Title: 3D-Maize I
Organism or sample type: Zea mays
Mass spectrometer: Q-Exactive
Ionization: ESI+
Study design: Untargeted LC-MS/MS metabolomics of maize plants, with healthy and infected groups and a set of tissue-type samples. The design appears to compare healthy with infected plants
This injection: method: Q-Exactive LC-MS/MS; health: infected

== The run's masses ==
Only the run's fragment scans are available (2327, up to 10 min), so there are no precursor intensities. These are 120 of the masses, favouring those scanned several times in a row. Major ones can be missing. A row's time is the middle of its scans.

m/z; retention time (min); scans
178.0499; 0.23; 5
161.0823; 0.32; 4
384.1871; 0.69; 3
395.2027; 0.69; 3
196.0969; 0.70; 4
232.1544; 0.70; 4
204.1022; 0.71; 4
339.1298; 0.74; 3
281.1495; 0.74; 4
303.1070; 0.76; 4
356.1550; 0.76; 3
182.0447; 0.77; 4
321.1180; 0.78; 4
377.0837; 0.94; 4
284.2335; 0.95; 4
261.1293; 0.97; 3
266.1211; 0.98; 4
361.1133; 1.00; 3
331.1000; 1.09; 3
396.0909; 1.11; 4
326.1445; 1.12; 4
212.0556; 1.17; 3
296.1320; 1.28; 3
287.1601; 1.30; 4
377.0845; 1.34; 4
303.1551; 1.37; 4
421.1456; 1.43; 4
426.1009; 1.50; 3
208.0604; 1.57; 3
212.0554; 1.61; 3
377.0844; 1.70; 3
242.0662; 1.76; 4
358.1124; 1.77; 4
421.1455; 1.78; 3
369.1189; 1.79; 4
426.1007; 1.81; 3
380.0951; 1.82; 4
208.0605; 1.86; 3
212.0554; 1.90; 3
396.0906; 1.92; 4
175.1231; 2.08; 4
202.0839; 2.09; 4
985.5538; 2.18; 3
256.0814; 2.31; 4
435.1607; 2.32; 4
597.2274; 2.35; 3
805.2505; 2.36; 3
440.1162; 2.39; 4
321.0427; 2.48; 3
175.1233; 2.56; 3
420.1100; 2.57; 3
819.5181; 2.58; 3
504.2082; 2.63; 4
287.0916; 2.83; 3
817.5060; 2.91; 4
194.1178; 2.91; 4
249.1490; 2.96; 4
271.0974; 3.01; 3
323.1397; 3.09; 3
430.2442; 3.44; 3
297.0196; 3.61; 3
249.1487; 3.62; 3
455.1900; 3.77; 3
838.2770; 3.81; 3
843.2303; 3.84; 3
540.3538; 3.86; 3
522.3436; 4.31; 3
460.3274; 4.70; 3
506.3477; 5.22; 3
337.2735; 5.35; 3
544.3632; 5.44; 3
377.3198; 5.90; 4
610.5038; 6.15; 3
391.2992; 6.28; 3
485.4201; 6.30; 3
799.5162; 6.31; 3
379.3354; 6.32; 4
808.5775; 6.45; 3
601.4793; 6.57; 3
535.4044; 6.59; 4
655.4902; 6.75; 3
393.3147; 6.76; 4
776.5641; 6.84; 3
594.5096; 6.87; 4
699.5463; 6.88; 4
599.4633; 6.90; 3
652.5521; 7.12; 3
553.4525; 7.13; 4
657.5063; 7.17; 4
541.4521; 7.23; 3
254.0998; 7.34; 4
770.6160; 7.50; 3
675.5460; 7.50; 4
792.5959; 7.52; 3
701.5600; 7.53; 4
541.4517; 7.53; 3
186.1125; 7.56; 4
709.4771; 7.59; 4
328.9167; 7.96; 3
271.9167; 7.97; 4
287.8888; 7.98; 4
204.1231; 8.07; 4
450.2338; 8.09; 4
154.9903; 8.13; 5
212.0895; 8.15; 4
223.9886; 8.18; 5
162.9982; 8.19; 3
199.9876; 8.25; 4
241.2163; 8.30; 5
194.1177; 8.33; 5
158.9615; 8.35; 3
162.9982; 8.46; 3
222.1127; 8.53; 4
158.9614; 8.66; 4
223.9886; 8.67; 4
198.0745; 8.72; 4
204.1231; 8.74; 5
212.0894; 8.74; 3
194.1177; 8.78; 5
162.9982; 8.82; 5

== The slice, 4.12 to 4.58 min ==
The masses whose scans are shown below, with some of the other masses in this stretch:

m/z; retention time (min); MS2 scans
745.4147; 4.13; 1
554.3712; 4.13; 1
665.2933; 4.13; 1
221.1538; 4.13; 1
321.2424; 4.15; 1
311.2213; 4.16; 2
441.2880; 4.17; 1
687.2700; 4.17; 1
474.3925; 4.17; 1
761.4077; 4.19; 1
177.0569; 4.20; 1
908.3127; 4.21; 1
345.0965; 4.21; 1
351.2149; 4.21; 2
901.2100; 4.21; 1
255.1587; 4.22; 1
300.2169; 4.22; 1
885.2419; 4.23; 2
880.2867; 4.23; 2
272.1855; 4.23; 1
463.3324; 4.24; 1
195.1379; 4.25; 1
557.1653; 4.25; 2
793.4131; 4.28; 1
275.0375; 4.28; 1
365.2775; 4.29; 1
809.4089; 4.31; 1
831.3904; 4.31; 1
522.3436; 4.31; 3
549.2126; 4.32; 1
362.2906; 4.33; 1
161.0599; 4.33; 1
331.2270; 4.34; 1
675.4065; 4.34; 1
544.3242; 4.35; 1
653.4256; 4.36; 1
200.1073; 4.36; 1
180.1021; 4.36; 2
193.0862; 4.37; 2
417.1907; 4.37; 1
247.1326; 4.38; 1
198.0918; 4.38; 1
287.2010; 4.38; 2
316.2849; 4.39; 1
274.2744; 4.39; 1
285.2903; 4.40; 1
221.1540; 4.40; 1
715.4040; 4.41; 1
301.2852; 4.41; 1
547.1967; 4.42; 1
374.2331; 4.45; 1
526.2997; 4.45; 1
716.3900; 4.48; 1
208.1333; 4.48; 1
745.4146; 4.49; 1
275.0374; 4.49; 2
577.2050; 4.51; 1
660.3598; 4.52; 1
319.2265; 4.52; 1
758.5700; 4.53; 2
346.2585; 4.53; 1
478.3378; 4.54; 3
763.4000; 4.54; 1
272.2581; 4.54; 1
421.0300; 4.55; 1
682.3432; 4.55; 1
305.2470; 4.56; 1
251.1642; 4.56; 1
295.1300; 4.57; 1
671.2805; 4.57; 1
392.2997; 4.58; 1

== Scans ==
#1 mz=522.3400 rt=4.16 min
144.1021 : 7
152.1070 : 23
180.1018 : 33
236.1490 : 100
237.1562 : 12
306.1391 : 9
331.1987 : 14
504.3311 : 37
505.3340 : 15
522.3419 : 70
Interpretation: Mass differences fit H2O to 504.3311. Low-mass fragments fit 144.1021 C7H14NO2+.

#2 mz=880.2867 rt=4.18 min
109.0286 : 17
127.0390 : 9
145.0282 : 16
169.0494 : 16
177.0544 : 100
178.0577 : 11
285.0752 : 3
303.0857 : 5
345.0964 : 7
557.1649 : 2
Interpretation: [M+NH4]+ of C40H46O21; a weak lead is COc1cc(C=CC(=O)OCC2OC(COC(C)=O)(OC3OC(COC(C)=O)C(O)C(OC(C)=O)C3OC(C)=O)C(OC(=O)C=Cc3ccc(O)c(OC)c3)C2O)ccc1O or something close to it. Estimated probability 0.53. Likely class: Carboxylic acids and derivatives.
Peak formulas, by exact mass:
  109.0286: C6H5O2+
  127.0390: C6H7O3+
  145.0282: C9H5O2+
  169.0494: C8H9O4+
  177.0544: C10H9O3+
  303.0857: C16H15O6+
  345.0964: C18H17O7+

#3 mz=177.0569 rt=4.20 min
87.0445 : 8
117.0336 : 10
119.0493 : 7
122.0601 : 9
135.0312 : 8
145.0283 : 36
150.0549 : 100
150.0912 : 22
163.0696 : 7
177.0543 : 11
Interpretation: Reads as calcium adduct ion (CaC7H11N3+). Estimated probability 0.51.

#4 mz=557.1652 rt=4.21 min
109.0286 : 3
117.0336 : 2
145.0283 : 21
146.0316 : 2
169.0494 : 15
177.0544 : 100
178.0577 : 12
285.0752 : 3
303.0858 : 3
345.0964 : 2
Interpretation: Ion formula C28H29O12+; adduct and structure open. Estimated probability 0.91. Likely class: Cinnamic acids and derivatives.
Peak formulas, by exact mass:
  145.0283: C9H5O2+
  169.0494: C8H9O4+
  177.0544: C10H9O3+

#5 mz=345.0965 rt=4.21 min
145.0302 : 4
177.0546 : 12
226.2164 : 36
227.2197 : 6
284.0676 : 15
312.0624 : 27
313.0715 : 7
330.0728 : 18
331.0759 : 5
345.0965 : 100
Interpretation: Likely formula C18H16O7 ([M+H]+, ion C18H17O7+). Estimated probability 0.79.
Peak formulas, by exact mass:
  177.0546: C10H9O3+
  284.0676: C16H12O5+•
  312.0624: C17H12O6+•
  313.0715: C17H13O6+ (loss of CH4O)
  330.0728: C17H14O7+•
  345.0965: precursor

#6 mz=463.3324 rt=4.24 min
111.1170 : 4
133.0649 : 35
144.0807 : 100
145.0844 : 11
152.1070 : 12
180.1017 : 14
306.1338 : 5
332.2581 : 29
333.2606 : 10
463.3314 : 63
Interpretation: Ion formula probably C30H43N2O2+. Estimated probability 0.53.
Peak formulas, by exact mass:
  111.1170: C8H15+
  133.0649: C9H9O+
  144.0807: C10H10N+
  152.1070: C9H14NO+
  180.1017: C10H14NO2+
  332.2581: C21H34NO2+
  463.3314: precursor

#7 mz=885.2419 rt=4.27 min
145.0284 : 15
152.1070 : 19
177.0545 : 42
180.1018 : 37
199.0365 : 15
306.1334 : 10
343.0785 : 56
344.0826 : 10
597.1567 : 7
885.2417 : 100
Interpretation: Comes out with scan 2, and the two masses fit one molecule, C40H46O21, as [M+NH4]+ there and [M+Na]+ here. [M+Na]+ of C40H46O21; a weak lead is COc1cc(C=CC(=O)OCC2OC(COC(C)=O)(OC3OC(COC(C)=O)C(O)C(OC(C)=O)C3OC(C)=O)C(OC(=O)C=Cc3ccc(O)c(OC)c3)C2O)ccc1O or something close to it. Estimated probability 0.52. Likely class: Carboxylic acids and derivatives. This scan alone may not settle the call.
Peak formulas, by exact mass:
  145.0284: C9H5O2+
  177.0545: C10H9O3+
  199.0365: C10H8NaO3+
  343.0785: C16H16NaO7+
  597.1567: C28H30NaO13+
  885.2417: precursor

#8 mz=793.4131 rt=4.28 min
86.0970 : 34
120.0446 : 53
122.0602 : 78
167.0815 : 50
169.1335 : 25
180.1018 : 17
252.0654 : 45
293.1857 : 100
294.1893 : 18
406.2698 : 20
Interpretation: [M+H]+ of C41H56N6O10; a weak lead is Haereoplantin C, CC=C(NC(=O)CCCCCCC)C(=O)NC(=CC)C(=O)NC(CC(C)C)C(=O)NC(C(=O)Nc1ccc(C(=O)NC(C(=O)O)C(C)O)cc1)c1ccc(O)cc1 or something close to it. Estimated probability 0.52. Likely class: Carboxylic acids and derivatives.
Peak formulas, by exact mass:
  86.0970: C5H12N+
  120.0446: C7H6NO+
  122.0602: C7H8NO+
  167.0815: C8H11N2O2+
  169.1335: C9H17N2O+
  180.1018: C10H14NO2+
  252.0654: C15H10NO3+
  293.1857: C16H25N2O3+
Structure candidates for C41H56N6O10 [M+H]+, most likely first:
  0.40 Haereoplantin C, CC=C(NC(=O)CCCCCCC)C(=O)NC(=CC)C(=O)NC(CC(C)C)C(=O)NC(C(=O)Nc1ccc(C(=O)NC(C(=O)O)C(C)O)cc1)c1ccc(O)cc1
  0.60 not listed

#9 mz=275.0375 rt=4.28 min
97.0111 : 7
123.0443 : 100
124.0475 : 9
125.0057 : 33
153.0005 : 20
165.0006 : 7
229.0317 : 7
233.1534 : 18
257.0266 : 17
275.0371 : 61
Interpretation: Likely formula C14H10O4S ([M+H]+, ion C14H11O4S+). Estimated probability 0.85.
Peak formulas, by exact mass:
  97.0111: C5H5S+
  123.0443: C7H7O2+
  125.0057: C6H5OS+
  153.0005: C7H5O2S+
  165.0006: C8H5O2S+
  229.0317: C13H9O2S+ (loss of CH2O2)
  257.0266: C14H9O3S+ (loss of H2O)
  275.0371: precursor
Structure candidates for C14H10O4S [M+H]+, most likely first:
  0.07 Ditropolonylsulfide, O=c1c(O)ccccc1Sc1ccccc(O)c1=O
  0.03 4-(4-formyl-2-hydroxyphenyl)sulfanyl-3-hydroxybenzaldehyde, O=Cc1ccc(Sc2ccc(C=O)cc2O)c(O)c1
  0.90 not listed

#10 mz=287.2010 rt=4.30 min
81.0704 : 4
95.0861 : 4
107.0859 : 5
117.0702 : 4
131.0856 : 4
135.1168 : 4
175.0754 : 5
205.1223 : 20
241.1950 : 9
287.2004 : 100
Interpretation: Ion formula C19H27O2+; adduct and structure open. Estimated probability 0.99.
Peak formulas, by exact mass:
  81.0704: C6H9+
  95.0861: C7H11+
  107.0859: C8H11+
  117.0702: C9H9+
  131.0856: C10H11+
  135.1168: C10H15+
  175.0754: C11H11O2+
  205.1223: C13H17O2+ (loss of C6H10)
  241.1950: C18H25+ (loss of CH2O2)
  287.2004: precursor
Structure candidates for C19H26O2 [M+H]+, most likely first:
  0.12 CC1(C)CCCC2(C)C3CC4OC(=O)C=C4C=C3CCC12
  0.88 not listed

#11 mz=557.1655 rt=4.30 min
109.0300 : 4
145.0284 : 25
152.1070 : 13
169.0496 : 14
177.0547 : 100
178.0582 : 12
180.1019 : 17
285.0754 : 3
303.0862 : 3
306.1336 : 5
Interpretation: Ion formula C28H29O12+; adduct and structure open. Estimated probability 0.91. Likely class: Cinnamic acids and derivatives.
Peak formulas, by exact mass:
  145.0284: C9H5O2+
  169.0496: C8H9O4+
  177.0547: C10H9O3+

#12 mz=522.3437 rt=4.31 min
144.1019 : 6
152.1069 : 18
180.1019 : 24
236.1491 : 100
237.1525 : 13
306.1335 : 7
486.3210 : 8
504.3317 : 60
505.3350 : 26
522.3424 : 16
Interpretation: Formula candidates: C29H48NO7+, score 0.89. Assuming C29H48NO7+: fragment formulas: 504.3317 C29H46NO6+, 486.3210 C29H44NO5+, 306.1335 C16H20NO5+, 236.1491 C10H22NO5+, 180.1019 C10H14NO2+, 152.1069 C9H14NO+, 144.1019 C7H14NO2+.

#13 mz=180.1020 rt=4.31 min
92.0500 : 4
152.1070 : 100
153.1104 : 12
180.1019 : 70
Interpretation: [M+H]+ of C10H13NO2; best candidate, uncertain: fusaric acid, CCCCc1ccc(C(=O)O)nc1. Estimated probability 0.57. Likely class: Pyridines and derivatives.
Peak formulas, by exact mass:
  152.1070: C9H14NO+ (loss of CO)
  180.1019: precursor
Structure candidates for C10H13NO2 [M+H]+, most likely first:
  0.57 fusaric acid, CCCCc1ccc(C(=O)O)nc1
  0.43 not listed

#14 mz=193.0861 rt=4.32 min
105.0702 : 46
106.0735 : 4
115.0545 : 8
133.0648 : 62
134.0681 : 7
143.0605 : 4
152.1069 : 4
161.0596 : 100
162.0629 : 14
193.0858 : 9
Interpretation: Ion formula C11H13O3+; adduct and structure open. Estimated probability 1.00. Likely class: Phenols.
Peak formulas, by exact mass:
  105.0702: C8H9+ (loss of C3H4O3)
  115.0545: C9H7+ (loss of C2H6O3)
  133.0648: C9H9O+ (loss of C2H4O2)
  161.0596: C10H9O2+ (loss of CH4O)
  193.0858: precursor

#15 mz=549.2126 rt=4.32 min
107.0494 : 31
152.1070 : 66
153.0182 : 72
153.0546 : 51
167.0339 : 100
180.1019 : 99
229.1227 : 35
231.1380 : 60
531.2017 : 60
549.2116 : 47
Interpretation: Low-mass fragments fit 107.0494 C7H7O+. Formula candidates: C32H29N4O5+, score 0.29.

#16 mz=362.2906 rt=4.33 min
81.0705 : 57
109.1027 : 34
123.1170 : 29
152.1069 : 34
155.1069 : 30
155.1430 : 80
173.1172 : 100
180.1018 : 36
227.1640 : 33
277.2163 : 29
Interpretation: Ion formula C19H40NO5+; adduct and structure open. Estimated probability 0.94. Likely class: Fatty Acyls.
Peak formulas, by exact mass:
  81.0705: C6H9+
  123.1170: C9H15+
  152.1069: C9H14NO+
  155.1069: C9H15O2+
  155.1430: C10H19O+
  173.1172: C9H17O3+
  180.1018: C10H14NO2+
  277.2163: C18H29O2+

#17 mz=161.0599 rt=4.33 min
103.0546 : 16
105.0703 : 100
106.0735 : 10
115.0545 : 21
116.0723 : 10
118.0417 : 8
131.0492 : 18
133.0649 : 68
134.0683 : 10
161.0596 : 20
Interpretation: Ion formula C10H9O2+; adduct and structure open. Estimated probability 1.00.
Peak formulas, by exact mass:
  103.0546: C8H7+ (loss of C2H2O2)
  105.0703: C8H9+ (loss of C2O2)
  115.0545: C9H7+ (loss of CH2O2)
  131.0492: C9H7O+ (loss of CH2O)
  133.0649: C9H9O+ (loss of CO)
  161.0596: precursor

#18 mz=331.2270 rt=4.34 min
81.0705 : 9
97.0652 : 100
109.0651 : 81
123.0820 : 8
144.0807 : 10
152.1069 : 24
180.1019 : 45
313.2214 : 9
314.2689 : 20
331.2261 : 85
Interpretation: Ion formula C21H31O3+; adduct and structure open. Estimated probability 1.00. Likely class: Steroids and steroid derivatives.
Peak formulas, by exact mass:
  81.0705: C6H9+
  97.0652: C6H9O+
  109.0651: C7H9O+
  331.2261: precursor
Structure candidates for C21H30O3 [M+H]+, most likely first:
  0.26 hydroxyprogesterone, CC(=O)C1(O)CCC2C3CCC4=CC(=O)CCC4(C)C3CCC21C
  0.12 16alpha-hydroxyprogesterone, CC(=O)C1C(O)CC2C3CCC4=CC(=O)CCC4(C)C3CCC21C
  0.05 CC(O)C1CCC23OC2(CCC2C3CCC3=CC(=O)CCC32C)C1
  0.03 CCC12CCC3C(CCC4=CC(=O)CCC43C)C1CCC2C(=O)O
  0.54 not listed

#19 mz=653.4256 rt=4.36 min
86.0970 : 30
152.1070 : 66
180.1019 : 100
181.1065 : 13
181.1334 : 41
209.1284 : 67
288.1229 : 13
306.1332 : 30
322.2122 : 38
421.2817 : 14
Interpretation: Low-mass fragments fit 86.0970 C5H12N+.

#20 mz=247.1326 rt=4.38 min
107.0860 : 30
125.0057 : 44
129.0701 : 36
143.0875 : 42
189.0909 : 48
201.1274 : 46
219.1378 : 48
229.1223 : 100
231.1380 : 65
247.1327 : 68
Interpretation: Ion formula C15H19O3+; adduct and structure open. Estimated probability 1.00.
Peak formulas, by exact mass:
  107.0860: C8H11+
  129.0701: C10H9+
  189.0909: C12H13O2+ (loss of C3H6O)
  201.1274: C14H17O+ (loss of CH2O2)
  219.1378: C14H19O2+ (loss of CO)
  229.1223: C15H17O2+ (loss of H2O)
  247.1327: precursor

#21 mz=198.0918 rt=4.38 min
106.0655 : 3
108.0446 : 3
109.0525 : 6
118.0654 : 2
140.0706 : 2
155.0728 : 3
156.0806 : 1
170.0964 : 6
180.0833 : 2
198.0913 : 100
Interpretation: Ion formula C13H12NO+; adduct and structure open. Estimated probability 0.98.
Peak formulas, by exact mass:
  106.0655: C7H8N+ (loss of C6H4O)
  108.0446: C6H6NO+ (loss of C7H6)
  109.0525: C6H7NO+•
  118.0654: C8H8N+ (loss of C5H4O)
  155.0728: C11H9N+•
  156.0806: C11H10N+ (loss of C2H2O)
  170.0964: C12H12N+ (loss of CO)
  198.0913: precursor

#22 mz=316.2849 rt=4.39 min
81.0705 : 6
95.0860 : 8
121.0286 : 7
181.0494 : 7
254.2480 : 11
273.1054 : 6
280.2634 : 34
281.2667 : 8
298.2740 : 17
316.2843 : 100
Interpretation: Ion formula C18H38NO3+; adduct and structure open. Estimated probability 0.97.
Peak formulas, by exact mass:
  81.0705: C6H9+
  95.0860: C7H11+
  254.2480: C16H32NO+ (loss of C2H6O2)
  280.2634: C18H34NO+ (loss of 2 H2O)
  298.2740: C18H36NO2+ (loss of H2O)
  316.2843: precursor

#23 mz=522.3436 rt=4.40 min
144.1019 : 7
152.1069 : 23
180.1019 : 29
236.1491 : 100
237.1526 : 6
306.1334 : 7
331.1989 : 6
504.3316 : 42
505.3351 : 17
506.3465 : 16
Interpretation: The ion is best explained as C29H48NO7+.
Peak formulas, by exact mass:
  144.1019: C7H14NO2+
  152.1069: C9H14NO+
  180.1019: C10H14NO2+
  236.1491: C10H22NO5+
  306.1334: C16H20NO5+
  504.3316: C29H46NO6+ (loss of H2O)

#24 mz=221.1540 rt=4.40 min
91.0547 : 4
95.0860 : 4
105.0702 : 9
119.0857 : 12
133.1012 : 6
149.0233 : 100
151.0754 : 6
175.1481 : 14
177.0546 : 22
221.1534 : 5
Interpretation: Ion formula probably C14H21O2+. Some main peaks are unassigned, so the spectrum may be mixed.

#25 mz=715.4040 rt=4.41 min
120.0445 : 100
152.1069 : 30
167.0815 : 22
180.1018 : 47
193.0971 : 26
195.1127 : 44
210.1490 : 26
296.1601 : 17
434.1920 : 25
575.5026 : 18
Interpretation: Not annotated.

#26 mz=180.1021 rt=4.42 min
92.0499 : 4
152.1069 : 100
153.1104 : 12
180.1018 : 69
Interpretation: [M+H]+ of C10H13NO2; best candidate, uncertain: fusaric acid, CCCCc1ccc(C(=O)O)nc1. Estimated probability 0.57. Likely class: Pyridines and derivatives.
Peak formulas, by exact mass:
  152.1069: C9H14NO+ (loss of CO)
  180.1018: precursor
Structure candidates for C10H13NO2 [M+H]+, most likely first:
  0.57 fusaric acid, CCCCc1ccc(C(=O)O)nc1
  0.43 not listed

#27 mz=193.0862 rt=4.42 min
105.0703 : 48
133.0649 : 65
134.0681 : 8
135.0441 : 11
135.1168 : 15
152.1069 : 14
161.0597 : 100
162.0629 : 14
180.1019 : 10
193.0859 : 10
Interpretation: Ion formula C11H13O3+; adduct and structure open. Estimated probability 1.00. Likely class: Phenols.
Peak formulas, by exact mass:
  105.0703: C8H9+ (loss of C3H4O3)
  133.0649: C9H9O+ (loss of C2H4O2)
  135.0441: C8H7O2+ (loss of C3H6O)
  161.0597: C10H9O2+ (loss of CH4O)
  193.0859: precursor

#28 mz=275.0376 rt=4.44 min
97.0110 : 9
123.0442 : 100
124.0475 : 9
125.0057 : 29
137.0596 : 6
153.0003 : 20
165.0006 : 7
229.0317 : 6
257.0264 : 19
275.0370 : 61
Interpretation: Likely formula C14H10O4S ([M+H]+, ion C14H11O4S+). Estimated probability 0.85.
Peak formulas, by exact mass:
  97.0110: C5H5S+
  123.0442: C7H7O2+
  125.0057: C6H5OS+
  153.0003: C7H5O2S+
  165.0006: C8H5O2S+
  229.0317: C13H9O2S+ (loss of CH2O2)
  257.0264: C14H9O3S+ (loss of H2O)
  275.0370: precursor
Structure candidates for C14H10O4S [M+H]+, most likely first:
  0.07 Ditropolonylsulfide, O=c1c(O)ccccc1Sc1ccccc(O)c1=O
  0.03 4-(4-formyl-2-hydroxyphenyl)sulfanyl-3-hydroxybenzaldehyde, O=Cc1ccc(Sc2ccc(C=O)cc2O)c(O)c1
  0.90 not listed

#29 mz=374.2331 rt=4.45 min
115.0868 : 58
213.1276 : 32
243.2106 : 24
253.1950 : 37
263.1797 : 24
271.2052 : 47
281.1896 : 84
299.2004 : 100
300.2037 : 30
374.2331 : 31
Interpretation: Ion formula probably C22H32NO4+. Estimated probability 0.88.
Peak formulas, by exact mass:
  213.1276: C15H17O+
  243.2106: C18H27+
  253.1950: C19H25+
  263.1797: C20H23+
  271.2052: C19H27O+
  281.1896: C20H25O+ (loss of C2H7NO3)
  299.2004: C20H27O2+ (loss of C2H5NO2)
  374.2331: precursor

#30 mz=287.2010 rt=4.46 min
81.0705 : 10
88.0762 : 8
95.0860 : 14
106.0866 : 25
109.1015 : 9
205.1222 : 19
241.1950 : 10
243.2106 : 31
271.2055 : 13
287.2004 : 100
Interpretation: Ion formula C19H27O2+; adduct and structure open. Estimated probability 0.97.
Peak formulas, by exact mass:
  81.0705: C6H9+
  95.0860: C7H11+
  109.1015: C8H13+
  205.1222: C13H17O2+ (loss of C6H10)
  241.1950: C18H25+ (loss of CH2O2)
  243.2106: C18H27+ (loss of CO2)
  287.2004: precursor

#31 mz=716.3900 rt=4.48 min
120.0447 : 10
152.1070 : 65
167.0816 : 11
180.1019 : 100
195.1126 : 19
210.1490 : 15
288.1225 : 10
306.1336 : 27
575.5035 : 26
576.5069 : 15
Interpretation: No confident match or formula.

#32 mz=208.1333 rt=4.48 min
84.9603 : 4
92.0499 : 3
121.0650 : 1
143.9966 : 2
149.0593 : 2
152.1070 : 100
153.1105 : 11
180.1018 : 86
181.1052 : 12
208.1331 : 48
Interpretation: Ion formula C12H18NO2+; adduct and structure open. Estimated probability 0.97.
Peak formulas, by exact mass:
  152.1070: C9H14NO+ (loss of C3H4O)
  180.1018: C10H14NO2+ (loss of C2H4)
  208.1331: precursor

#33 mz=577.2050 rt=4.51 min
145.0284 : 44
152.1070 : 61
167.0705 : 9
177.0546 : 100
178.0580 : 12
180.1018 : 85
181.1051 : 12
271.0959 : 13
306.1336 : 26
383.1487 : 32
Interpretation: Ion formula probably C32H33O10+. This scan alone may not settle the call.

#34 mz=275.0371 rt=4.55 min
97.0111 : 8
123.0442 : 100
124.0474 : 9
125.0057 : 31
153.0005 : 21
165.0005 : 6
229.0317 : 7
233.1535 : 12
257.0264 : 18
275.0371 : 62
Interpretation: Likely formula C14H10O4S ([M+H]+, ion C14H11O4S+). Estimated probability 0.85.
Peak formulas, by exact mass:
  97.0111: C5H5S+
  123.0442: C7H7O2+
  125.0057: C6H5OS+
  153.0005: C7H5O2S+
  165.0005: C8H5O2S+
  229.0317: C13H9O2S+ (loss of CH2O2)
  257.0264: C14H9O3S+ (loss of H2O)
  275.0371: precursor
Structure candidates for C14H10O4S [M+H]+, most likely first:
  0.07 Ditropolonylsulfide, O=c1c(O)ccccc1Sc1ccccc(O)c1=O
  0.03 4-(4-formyl-2-hydroxyphenyl)sulfanyl-3-hydroxybenzaldehyde, O=Cc1ccc(Sc2ccc(C=O)cc2O)c(O)c1
  0.90 not listed

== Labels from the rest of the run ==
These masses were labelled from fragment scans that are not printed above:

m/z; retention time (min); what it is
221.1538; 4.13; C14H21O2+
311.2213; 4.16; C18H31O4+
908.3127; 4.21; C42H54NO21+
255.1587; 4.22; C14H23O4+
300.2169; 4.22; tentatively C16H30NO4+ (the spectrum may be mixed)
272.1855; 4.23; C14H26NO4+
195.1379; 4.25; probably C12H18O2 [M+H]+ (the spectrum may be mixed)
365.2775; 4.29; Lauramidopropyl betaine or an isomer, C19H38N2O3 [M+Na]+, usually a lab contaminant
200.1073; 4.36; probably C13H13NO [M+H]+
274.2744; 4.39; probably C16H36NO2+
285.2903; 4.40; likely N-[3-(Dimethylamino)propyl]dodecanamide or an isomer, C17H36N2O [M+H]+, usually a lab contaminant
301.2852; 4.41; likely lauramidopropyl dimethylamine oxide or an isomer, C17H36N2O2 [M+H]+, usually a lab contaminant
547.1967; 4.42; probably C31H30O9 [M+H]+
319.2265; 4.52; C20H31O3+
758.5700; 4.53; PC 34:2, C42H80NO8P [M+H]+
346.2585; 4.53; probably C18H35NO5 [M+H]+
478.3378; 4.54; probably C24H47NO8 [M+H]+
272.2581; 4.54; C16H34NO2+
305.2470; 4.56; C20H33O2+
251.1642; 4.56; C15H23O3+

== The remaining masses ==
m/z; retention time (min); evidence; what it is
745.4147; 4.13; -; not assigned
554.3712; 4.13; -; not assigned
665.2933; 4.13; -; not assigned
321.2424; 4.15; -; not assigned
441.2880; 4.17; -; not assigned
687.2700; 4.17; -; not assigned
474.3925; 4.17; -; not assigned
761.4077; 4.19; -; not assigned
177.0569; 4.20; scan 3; probably a calcium adduct ion
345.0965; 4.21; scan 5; probably C18H16O7 [M+H]+
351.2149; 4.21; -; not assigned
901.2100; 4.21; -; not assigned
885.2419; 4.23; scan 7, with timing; probably [M+Na]+ of the molecule that gives 880.2867 (C40H46O21)
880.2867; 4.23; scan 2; tentatively COc1cc(C=CC(=O)OCC2OC(COC(C)=O)(OC3OC(COC(C)=O)C(O)C(OC(C)=O)C3OC(C)=O)C(OC(=O)C=Cc3ccc(O)c(OC)c3)C2O)ccc1O or an isomer, C40H46O21 [M+NH4]+
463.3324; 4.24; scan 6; tentatively C30H43N2O2+
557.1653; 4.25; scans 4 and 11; C28H29O12+
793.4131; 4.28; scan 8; tentatively Haereoplantin C or an isomer, C41H56N6O10 [M+H]+
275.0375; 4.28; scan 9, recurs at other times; probably C14H10O4S [M+H]+ (perhaps background, or a peak's tail)
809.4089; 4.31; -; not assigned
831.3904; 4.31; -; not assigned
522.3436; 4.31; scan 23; C29H48NO7+
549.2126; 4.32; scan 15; not assigned
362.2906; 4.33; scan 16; C19H40NO5+
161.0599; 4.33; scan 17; C10H9O2+
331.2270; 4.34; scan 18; C21H31O3+
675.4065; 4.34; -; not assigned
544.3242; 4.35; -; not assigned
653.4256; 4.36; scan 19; not assigned
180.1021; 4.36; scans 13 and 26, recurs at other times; tentatively fusaric acid, C10H13NO2 [M+H]+ (perhaps background, or a peak's tail)
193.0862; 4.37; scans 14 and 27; C11H13O3+
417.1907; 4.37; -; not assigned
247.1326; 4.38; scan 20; C15H19O3+
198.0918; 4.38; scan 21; C13H12NO+
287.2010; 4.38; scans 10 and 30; C19H27O2+
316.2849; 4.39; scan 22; C18H38NO3+
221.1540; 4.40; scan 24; tentatively C14H21O2+ (the spectrum may be mixed)
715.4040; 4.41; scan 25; not assigned
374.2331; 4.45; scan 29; tentatively C22H32NO4+
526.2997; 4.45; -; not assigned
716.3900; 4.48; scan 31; not assigned
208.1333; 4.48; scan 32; C12H18NO2+
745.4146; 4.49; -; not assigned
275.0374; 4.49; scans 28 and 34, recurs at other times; probably C14H10O4S [M+H]+ (perhaps background, or a peak's tail)
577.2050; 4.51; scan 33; tentatively C32H33O10+
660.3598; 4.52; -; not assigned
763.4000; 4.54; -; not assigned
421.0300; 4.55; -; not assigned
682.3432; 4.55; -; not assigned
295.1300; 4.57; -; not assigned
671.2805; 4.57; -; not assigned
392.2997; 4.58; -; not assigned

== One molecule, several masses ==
- At 4.23 min, 2 masses probably come from one molecule, tentatively COc1cc(C=CC(=O)OCC2OC(COC(C)=O)(OC3OC(COC(C)=O)C(O)C(OC(C)=O)C3OC(C)=O)C(OC(=O)C=Cc3ccc(O)c(OC)c3)C2O)ccc1O or an isomer (C40H46O21): 880.2867 [M+NH4]+ and 885.2419 [M+Na]+.